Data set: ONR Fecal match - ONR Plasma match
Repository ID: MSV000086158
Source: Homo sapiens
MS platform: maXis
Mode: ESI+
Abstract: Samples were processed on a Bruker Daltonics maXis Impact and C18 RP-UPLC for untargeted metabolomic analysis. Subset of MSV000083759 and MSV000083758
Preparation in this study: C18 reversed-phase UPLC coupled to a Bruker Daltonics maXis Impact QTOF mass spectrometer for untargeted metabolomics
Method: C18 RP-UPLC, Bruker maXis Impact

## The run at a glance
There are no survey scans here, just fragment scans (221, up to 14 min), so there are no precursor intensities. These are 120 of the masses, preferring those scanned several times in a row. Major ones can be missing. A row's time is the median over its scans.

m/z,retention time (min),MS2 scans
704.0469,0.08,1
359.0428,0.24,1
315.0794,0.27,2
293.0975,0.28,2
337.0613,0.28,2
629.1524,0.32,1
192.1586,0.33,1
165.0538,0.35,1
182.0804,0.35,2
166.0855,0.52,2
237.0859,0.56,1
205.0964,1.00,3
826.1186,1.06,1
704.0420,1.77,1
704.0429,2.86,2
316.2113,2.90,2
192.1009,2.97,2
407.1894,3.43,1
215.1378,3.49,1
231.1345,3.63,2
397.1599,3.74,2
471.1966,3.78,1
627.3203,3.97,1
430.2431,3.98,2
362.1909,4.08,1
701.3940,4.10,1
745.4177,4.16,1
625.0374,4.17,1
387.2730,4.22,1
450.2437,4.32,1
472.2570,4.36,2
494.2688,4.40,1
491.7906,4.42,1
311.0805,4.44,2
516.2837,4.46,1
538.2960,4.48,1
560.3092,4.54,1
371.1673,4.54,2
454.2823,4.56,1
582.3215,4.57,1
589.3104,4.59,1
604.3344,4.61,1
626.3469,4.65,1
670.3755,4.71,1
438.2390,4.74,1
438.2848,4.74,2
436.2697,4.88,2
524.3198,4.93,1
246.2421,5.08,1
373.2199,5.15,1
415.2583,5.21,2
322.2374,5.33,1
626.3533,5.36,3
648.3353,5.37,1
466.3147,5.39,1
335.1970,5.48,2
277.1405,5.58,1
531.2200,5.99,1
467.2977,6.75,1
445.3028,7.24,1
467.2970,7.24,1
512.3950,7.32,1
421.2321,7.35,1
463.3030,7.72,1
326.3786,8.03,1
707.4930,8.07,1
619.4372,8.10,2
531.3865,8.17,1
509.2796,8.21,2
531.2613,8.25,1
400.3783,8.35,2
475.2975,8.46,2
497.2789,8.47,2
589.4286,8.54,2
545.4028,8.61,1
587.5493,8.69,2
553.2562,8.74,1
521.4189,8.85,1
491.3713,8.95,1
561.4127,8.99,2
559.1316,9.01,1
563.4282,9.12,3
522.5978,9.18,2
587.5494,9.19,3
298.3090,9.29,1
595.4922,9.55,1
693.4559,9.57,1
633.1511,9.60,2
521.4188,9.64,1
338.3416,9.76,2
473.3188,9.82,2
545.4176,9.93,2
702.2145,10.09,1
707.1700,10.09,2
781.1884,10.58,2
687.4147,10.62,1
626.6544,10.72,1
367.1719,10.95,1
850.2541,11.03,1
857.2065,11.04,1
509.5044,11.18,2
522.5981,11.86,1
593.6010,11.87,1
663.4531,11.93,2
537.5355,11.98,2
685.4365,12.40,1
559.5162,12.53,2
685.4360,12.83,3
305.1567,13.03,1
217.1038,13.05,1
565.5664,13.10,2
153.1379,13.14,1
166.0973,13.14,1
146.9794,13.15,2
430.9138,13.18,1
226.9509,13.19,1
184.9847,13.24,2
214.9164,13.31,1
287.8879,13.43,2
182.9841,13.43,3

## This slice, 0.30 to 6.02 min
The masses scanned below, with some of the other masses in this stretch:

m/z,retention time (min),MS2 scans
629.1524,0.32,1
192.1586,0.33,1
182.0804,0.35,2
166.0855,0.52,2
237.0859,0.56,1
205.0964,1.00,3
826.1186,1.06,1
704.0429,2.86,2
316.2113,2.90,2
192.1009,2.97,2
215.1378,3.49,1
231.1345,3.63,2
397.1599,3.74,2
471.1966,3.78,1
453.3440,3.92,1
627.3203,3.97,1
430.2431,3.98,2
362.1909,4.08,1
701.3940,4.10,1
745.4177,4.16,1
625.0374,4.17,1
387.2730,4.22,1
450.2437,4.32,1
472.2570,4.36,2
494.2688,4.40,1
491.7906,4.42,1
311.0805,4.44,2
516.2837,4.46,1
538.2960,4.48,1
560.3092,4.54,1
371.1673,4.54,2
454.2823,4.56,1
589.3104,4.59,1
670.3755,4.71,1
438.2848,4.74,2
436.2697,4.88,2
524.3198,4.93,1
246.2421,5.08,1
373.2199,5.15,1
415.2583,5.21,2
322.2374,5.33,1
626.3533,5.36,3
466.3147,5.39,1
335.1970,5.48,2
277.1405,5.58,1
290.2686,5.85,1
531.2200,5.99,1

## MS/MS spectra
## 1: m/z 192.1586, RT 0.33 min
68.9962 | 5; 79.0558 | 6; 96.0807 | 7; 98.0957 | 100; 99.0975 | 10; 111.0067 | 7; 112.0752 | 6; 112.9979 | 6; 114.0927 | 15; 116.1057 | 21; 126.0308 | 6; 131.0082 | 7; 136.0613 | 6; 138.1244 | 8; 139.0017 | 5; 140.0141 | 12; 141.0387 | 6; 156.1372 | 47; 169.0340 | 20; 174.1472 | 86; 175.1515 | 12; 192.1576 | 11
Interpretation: Tentatively Triisopropanolamine, CC(O)CN(CC(C)O)CC(C)O (C9H21NO3, [M+H]+).
Fragment ions:
- 96.0807 C6H10N+
- 98.0957 C6H12N+
- 112.0752 C6H10NO+
- 116.1057 C6H14NO+ (loss of C3H8O2)
- 156.1372 C9H18NO+ (loss of 2 H2O)
- 174.1472 C9H20NO2+ (loss of H2O)
- 192.1576 C9H22NO3+ (precursor)
Candidates for C9H21NO3 [M+H]+, with the chance of each:
- 0.67 Triisopropanolamine, CC(O)CN(CC(C)O)CC(C)O
- 0.05 1-[2-hydroxypropan-2-yl(1-hydroxypropyl)amino]propan-1-ol, CCC(O)N(C(O)CC)C(C)(C)O
- 0.28 something else

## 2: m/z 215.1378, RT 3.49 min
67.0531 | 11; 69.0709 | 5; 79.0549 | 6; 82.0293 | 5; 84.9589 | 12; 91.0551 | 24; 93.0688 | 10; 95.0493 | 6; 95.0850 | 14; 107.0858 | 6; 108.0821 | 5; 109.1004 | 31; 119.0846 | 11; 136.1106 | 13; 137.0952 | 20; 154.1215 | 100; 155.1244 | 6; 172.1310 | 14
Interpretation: Tentative composition C10H19N2O3+.
Fragment ions:
- 67.0531 C5H7+ (loss of C5H12N2O3)
- 79.0549 C6H7+ (loss of C4H12N2O3)
- 82.0293 C4H4NO+ (loss of C6H15NO2)
- 93.0688 C7H9+ (loss of C3H10N2O3)
- 95.0493 C6H7O+ (loss of C4H12N2O2)
- 95.0850 C7H11+ (loss of C3H8N2O3)
- 107.0858 C8H11+ (loss of C2H8N2O3)
- 109.1004 C8H13+ (loss of C2H6N2O3)
- 119.0846 C9H11+
- 136.1106 C9H14N+ (loss of CH5NO3)
- 137.0952 C9H13O+ (loss of CH6N2O2)
- 154.1215 C9H16NO+ (loss of CH3NO2)
- 172.1310 C9H18NO2+ (loss of HNCO)
Candidates for C10H18N2O3 [M+H]+, with the chance of each:
- 0.23 2-[1-[(carbamoylamino)methyl]cyclohexyl]acetic acid, NC(=O)NCC1(CC(=O)O)CCCCC1
- 0.77 something else

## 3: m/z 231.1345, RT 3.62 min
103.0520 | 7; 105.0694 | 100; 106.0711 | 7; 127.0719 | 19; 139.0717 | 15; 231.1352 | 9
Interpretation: C11H15N6+; most likely C11H14N6 as [M+H]+. No structure assigned.
Candidates for C11H14N6 [M+H]+, with the chance of each:
- 0.50 2-N-[(2-methylphenyl)methyl]-1,3,5-triazine-2,4,6-triamine, Cc1ccccc1CNc1nc(N)nc(N)n1
- 0.04 2-N-[(4-methylphenyl)methyl]-1,3,5-triazine-2,4,6-triamine, Cc1ccc(CNc2nc(N)nc(N)n2)cc1
- 0.46 something else

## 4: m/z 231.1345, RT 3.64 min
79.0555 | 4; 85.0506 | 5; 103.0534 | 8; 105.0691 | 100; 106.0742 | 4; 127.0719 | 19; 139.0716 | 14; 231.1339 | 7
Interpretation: C11H15N6+; most likely C11H14N6 as [M+H]+. No structure assigned.
Candidates for C11H14N6 [M+H]+, with the chance of each:
- 0.50 2-N-[(2-methylphenyl)methyl]-1,3,5-triazine-2,4,6-triamine, Cc1ccccc1CNc1nc(N)nc(N)n1
- 0.04 2-N-[(4-methylphenyl)methyl]-1,3,5-triazine-2,4,6-triamine, Cc1ccc(CNc2nc(N)nc(N)n2)cc1
- 0.46 something else

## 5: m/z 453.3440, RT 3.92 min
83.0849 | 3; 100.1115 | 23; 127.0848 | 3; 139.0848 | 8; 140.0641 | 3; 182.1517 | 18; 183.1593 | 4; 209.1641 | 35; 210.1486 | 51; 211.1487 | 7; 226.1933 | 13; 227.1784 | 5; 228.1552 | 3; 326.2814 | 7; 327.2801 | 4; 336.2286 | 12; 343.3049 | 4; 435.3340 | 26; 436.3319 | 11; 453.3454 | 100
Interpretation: Small ions: 100.1115 C6H14N+, 83.0849 C6H11+. Formula candidates: C24H45N4O4+, score 0.24; C27H46N2NaO2+, score 0.09.

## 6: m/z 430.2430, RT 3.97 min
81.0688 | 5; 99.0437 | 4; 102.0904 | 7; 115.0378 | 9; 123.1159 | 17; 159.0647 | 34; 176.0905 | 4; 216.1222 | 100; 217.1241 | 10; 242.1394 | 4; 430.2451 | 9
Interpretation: [M+H]+ of C21H35NO8, probably COC(=O)CCC(=O)OCCN1C(C)(C)CC(OC(=O)CCC(=O)OC)CC1(C)C.
Fragment ions:
- 81.0688 C6H9+
- 99.0437 C5H7O2+
- 102.0904 C5H12NO+
- 115.0378 C5H7O3+ (piece *C(=O)CCC(=O)OC)
- 123.1159 C9H15+
- 159.0647 C7H11O4+ (piece *CCOC(=O)CCC(=O)OC)
- 216.1222 C10H18NO4+
- 430.2451 C21H36NO8+ (precursor)
Candidates for C21H35NO8 [M+H]+, with the chance of each:
- 0.78 COC(=O)CCC(=O)OCCN1C(C)(C)CC(OC(=O)CCC(=O)OC)CC1(C)C
- 0.22 something else

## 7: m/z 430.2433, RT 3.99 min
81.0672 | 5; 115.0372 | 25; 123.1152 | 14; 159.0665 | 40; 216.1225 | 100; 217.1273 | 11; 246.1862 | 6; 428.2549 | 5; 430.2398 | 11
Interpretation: [M+H]+ of C21H35NO8, probably COC(=O)CCC(=O)OCCN1C(C)(C)CC(OC(=O)CCC(=O)OC)CC1(C)C.
Fragment ions:
- 115.0372 C5H7O3+ (piece *C(=O)CCC(=O)OC)
- 123.1152 C9H15+
- 216.1225 C10H18NO4+
- 430.2398 C21H36NO8+ (precursor)
Candidates for C21H35NO8 [M+H]+, with the chance of each:
- 0.77 COC(=O)CCC(=O)OCCN1C(C)(C)CC(OC(=O)CCC(=O)OC)CC1(C)C
- 0.23 something else

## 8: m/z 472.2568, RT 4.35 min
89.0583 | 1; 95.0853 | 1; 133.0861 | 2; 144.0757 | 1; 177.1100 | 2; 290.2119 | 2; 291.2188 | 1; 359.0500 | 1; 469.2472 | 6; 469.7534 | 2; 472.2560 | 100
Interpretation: Small ions: 95.0853 C7H11+, 89.0583 C4H9O2+. Often a marker: 89.0583 (polyethylene glycol unit); isomers are possible.

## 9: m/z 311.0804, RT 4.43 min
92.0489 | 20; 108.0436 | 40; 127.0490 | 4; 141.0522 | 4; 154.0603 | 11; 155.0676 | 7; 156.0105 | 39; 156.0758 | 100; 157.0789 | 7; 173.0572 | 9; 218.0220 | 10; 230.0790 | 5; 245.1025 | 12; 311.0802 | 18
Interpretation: [M+H]+ of C12H14N4O4S, probably Sulfadimethoxine, COc1cc(NS(=O)(=O)c2ccc(N)cc2)nc(OC)n1.
Fragment ions:
- 92.0489 C6H6N+ (piece *c1ccc(N)cc1)
- 108.0436 C6H6NO+
- 127.0490 C5H7N2O2+ (loss of C7H8N2O2S)
- 154.0603 C6H8N3O2+ (piece *Nc1cc(OC)nc(OC)n1)
- 156.0105 C6H6NO2S+ (piece *S(=O)(=O)c1ccc(N)cc1)
- 156.0758 C6H10N3O2+ (piece *Nc1cc(OC)nc(OC)n1)
- 218.0220 C6H8N3O4S+ (piece *S(=O)(=O)Nc1cc(OC)nc(OC)n1)
- 245.1025 C12H13N4O2+ (loss of H2O2S)
- 311.0802 C12H15N4O4S+ (precursor)
Candidates for C12H14N4O4S [M+H]+, with the chance of each:
- 0.79 Sulfadimethoxine, COc1cc(NS(=O)(=O)c2ccc(N)cc2)nc(OC)n1
- 0.09 sulphamoprine, COc1cc(OC)nc(NS(=O)(=O)c2ccc(N)cc2)n1
- 0.05 Sulfadoxine, COc1ncnc(NS(=O)(=O)c2ccc(N)cc2)c1OC
- 0.07 something else

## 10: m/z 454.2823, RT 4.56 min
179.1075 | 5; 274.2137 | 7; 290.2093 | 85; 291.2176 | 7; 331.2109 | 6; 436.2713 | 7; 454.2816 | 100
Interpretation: Formula candidates: C21H44NO7S+, score 0.32.

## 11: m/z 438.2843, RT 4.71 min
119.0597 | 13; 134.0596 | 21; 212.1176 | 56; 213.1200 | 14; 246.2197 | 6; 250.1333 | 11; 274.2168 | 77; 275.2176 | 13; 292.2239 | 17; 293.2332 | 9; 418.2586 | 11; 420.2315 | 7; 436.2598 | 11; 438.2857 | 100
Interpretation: Tentative composition C24H40NO6+. This scan alone may not settle the call.
Fragment ions:
- 134.0596 C8H8NO+
- 246.2197 C17H28N+ (loss of C7H12O6)
- 274.2168 C18H28NO+ (loss of C6H12O5)
- 292.2239 C18H30NO2+ (loss of C6H10O4)
- 438.2857 C24H40NO6+ (precursor)

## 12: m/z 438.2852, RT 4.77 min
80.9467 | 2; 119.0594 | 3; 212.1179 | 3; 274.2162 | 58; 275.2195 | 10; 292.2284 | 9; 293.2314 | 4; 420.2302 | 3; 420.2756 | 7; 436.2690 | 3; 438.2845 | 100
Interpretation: Tentative composition C24H40NO6+.
Fragment ions:
- 274.2162 C18H28NO+ (loss of C6H12O5)
- 438.2845 C24H40NO6+ (precursor)

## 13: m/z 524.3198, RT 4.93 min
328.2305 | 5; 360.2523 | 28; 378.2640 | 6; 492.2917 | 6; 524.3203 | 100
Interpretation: C28H46NO8+; most likely C28H45NO8 as [M+H]+. No structure assigned. This scan alone may not settle the call.
Fragment ions:
- 360.2523 C22H34NO3+ (loss of C6H12O5)
- 378.2640 C22H36NO4+ (loss of C6H10O4)
- 492.2917 C27H42NO7+ (loss of CH4O)
- 524.3203 C28H46NO8+ (precursor)

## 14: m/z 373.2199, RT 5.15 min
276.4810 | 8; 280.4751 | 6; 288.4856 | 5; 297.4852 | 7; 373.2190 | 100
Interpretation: Tentative composition C19H33O7+. This scan alone may not settle the call.

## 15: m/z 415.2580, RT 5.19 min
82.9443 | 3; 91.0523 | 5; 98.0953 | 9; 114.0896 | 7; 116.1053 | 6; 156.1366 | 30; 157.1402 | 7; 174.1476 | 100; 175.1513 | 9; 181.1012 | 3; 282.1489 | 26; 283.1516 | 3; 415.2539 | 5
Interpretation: Small ions: 98.0953 C6H12N+. Formula candidates: C24H35N2O4+, score 0.29.

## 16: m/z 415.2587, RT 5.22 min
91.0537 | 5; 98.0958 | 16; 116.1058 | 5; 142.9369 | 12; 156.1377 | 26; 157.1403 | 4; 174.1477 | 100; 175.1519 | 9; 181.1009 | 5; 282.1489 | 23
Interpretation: Small ions: 98.0958 C6H12N+, 91.0537 C7H7+. Formula candidates: C24H35N2O4+, score 0.34.

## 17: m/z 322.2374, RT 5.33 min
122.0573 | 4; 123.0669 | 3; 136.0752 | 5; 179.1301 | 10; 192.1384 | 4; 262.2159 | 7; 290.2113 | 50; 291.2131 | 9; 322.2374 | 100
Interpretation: [M+H]+ of C19H31NO3; a weak lead is methyl 12-(5-hydroxy-6-methyl-2-pyridinyl)dodecanoate, COC(=O)CCCCCCCCCCCc1ccc(O)c(C)n1 or something close to it.
Fragment ions:
- 136.0752 C8H10NO+ (loss of C11H22O2)
- 192.1384 C12H18NO+ (loss of C7H14O2)
- 262.2159 C17H28NO+ (loss of C2H4O2)
- 290.2113 C18H28NO2+ (loss of CH4O)
- 322.2374 C19H32NO3+ (precursor)
Candidates for C19H31NO3 [M+H]+, with the chance of each:
- 0.27 methyl 12-(5-hydroxy-6-methyl-2-pyridinyl)dodecanoate, COC(=O)CCCCCCCCCCCc1ccc(O)c(C)n1
- 0.73 something else

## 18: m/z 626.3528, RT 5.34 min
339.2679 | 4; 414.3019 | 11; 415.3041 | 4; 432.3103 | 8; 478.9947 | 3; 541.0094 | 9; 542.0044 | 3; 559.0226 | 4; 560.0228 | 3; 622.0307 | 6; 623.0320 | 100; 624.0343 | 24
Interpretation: The ion is C32H52NO11+. Some main peaks are unassigned, so the spectrum may be mixed.

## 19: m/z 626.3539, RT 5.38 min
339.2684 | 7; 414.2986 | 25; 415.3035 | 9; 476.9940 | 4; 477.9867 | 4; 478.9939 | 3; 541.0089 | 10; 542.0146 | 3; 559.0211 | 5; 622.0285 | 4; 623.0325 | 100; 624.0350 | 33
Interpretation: C32H52NO11+; most likely C32H51NO11 as [M+H]+. No structure assigned. Some main peaks are unassigned, so the spectrum may be mixed.

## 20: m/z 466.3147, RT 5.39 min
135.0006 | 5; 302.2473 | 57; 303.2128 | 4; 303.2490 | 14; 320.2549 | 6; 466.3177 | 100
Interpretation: Tentative composition C26H44NO6+. This scan alone may not settle the call.
Fragment ions:
- 302.2473 C20H32NO+ (loss of C6H12O5)
- 303.2128 C16H31O5+ (loss of C10H13NO)
- 320.2549 C20H34NO2+ (loss of C6H10O4)
- 466.3177 C26H44NO6+ (precursor)

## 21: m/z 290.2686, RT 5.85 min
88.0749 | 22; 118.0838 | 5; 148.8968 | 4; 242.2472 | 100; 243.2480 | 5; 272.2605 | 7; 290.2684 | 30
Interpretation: Tentative composition C16H36NO3+.
Fragment ions:
- 88.0749 C4H10NO+
- 242.2472 C15H32NO+ (loss of CH4O2)
- 290.2684 C16H36NO3+ (precursor)
Candidates for C16H36NO3 [M]+, with the chance of each:
- 0.43 dodecyl-hydroxy-bis(2-hydroxyethyl)azanium, CCCCCCCCCCCC[N+](O)(CCO)CCO
- 0.57 something else

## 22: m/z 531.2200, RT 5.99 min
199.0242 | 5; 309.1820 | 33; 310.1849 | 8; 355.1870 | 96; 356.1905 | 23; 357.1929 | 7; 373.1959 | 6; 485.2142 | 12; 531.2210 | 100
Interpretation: C26H36NaO10+; most likely C26H36O10 as [M+Na]+. No structure assigned.
Fragment ions:
- 199.0242 C8H7O6+
- 485.2142 C25H34NaO8+ (loss of CH2O2)
- 531.2210 C26H36NaO10+ (precursor)

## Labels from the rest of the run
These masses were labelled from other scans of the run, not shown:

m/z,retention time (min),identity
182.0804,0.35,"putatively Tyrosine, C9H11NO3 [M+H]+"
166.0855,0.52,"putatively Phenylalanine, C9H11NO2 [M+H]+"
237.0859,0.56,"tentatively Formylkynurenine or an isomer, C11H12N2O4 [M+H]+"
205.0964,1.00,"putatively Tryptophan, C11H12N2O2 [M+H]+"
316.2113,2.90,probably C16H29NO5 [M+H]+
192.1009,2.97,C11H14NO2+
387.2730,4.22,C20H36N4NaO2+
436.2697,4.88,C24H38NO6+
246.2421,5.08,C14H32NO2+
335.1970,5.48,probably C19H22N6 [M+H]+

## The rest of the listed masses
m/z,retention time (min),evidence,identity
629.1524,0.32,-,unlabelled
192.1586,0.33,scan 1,"tentatively Triisopropanolamine, C9H21NO3 [M+H]+, usually a lab contaminant"
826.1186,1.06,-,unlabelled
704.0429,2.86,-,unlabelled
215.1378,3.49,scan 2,tentatively C10H19N2O3+
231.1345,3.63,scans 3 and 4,probably C11H14N6 [M+H]+
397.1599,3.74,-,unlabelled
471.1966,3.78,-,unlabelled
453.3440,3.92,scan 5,unlabelled
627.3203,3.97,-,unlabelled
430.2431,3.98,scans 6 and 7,"likely COC(=O)CCC(=O)OCCN1C(C)(C)CC(OC(=O)CCC(=O)OC)CC1(C)C, C21H35NO8 [M+H]+, usually a lab contaminant"
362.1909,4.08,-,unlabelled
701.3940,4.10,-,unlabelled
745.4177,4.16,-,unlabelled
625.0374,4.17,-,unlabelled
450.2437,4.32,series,"probably a PEG-type polymer or detergent, one of a series with steps of C2H4O"
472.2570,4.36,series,"probably a PEG-type polymer or detergent, one of a series with steps of C2H4O"
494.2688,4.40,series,"probably a PEG-type polymer or detergent, one of a series with steps of C2H4O"
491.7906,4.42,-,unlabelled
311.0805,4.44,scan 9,"likely Sulfadimethoxine, C12H14N4O4S [M+H]+, often an added standard"
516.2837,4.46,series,"probably a PEG-type polymer or detergent, one of a series with steps of C2H4O"
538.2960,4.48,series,"probably a PEG-type polymer or detergent, one of a series with steps of C2H4O"
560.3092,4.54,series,"probably a PEG-type polymer or detergent, one of a series with steps of C2H4O"
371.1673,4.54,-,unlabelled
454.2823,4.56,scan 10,unlabelled
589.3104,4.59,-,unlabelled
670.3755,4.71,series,"probably a PEG-type polymer or detergent, one of a series with steps of C2H4O"
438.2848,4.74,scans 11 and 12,tentatively C24H40NO6+
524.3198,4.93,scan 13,probably C28H45NO8 [M+H]+
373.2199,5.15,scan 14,tentatively C19H33O7+
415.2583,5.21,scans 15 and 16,unlabelled
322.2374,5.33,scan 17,"tentatively methyl 12-(5-hydroxy-6-methyl-2-pyridinyl)dodecanoate or an isomer, C19H31NO3 [M+H]+"
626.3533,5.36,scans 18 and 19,probably C32H51NO11 [M+H]+ (the spectrum may be mixed)
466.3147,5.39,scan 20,tentatively C26H44NO6+
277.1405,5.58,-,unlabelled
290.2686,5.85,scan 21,tentatively C16H36NO3+
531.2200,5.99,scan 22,probably C26H36O10 [M+Na]+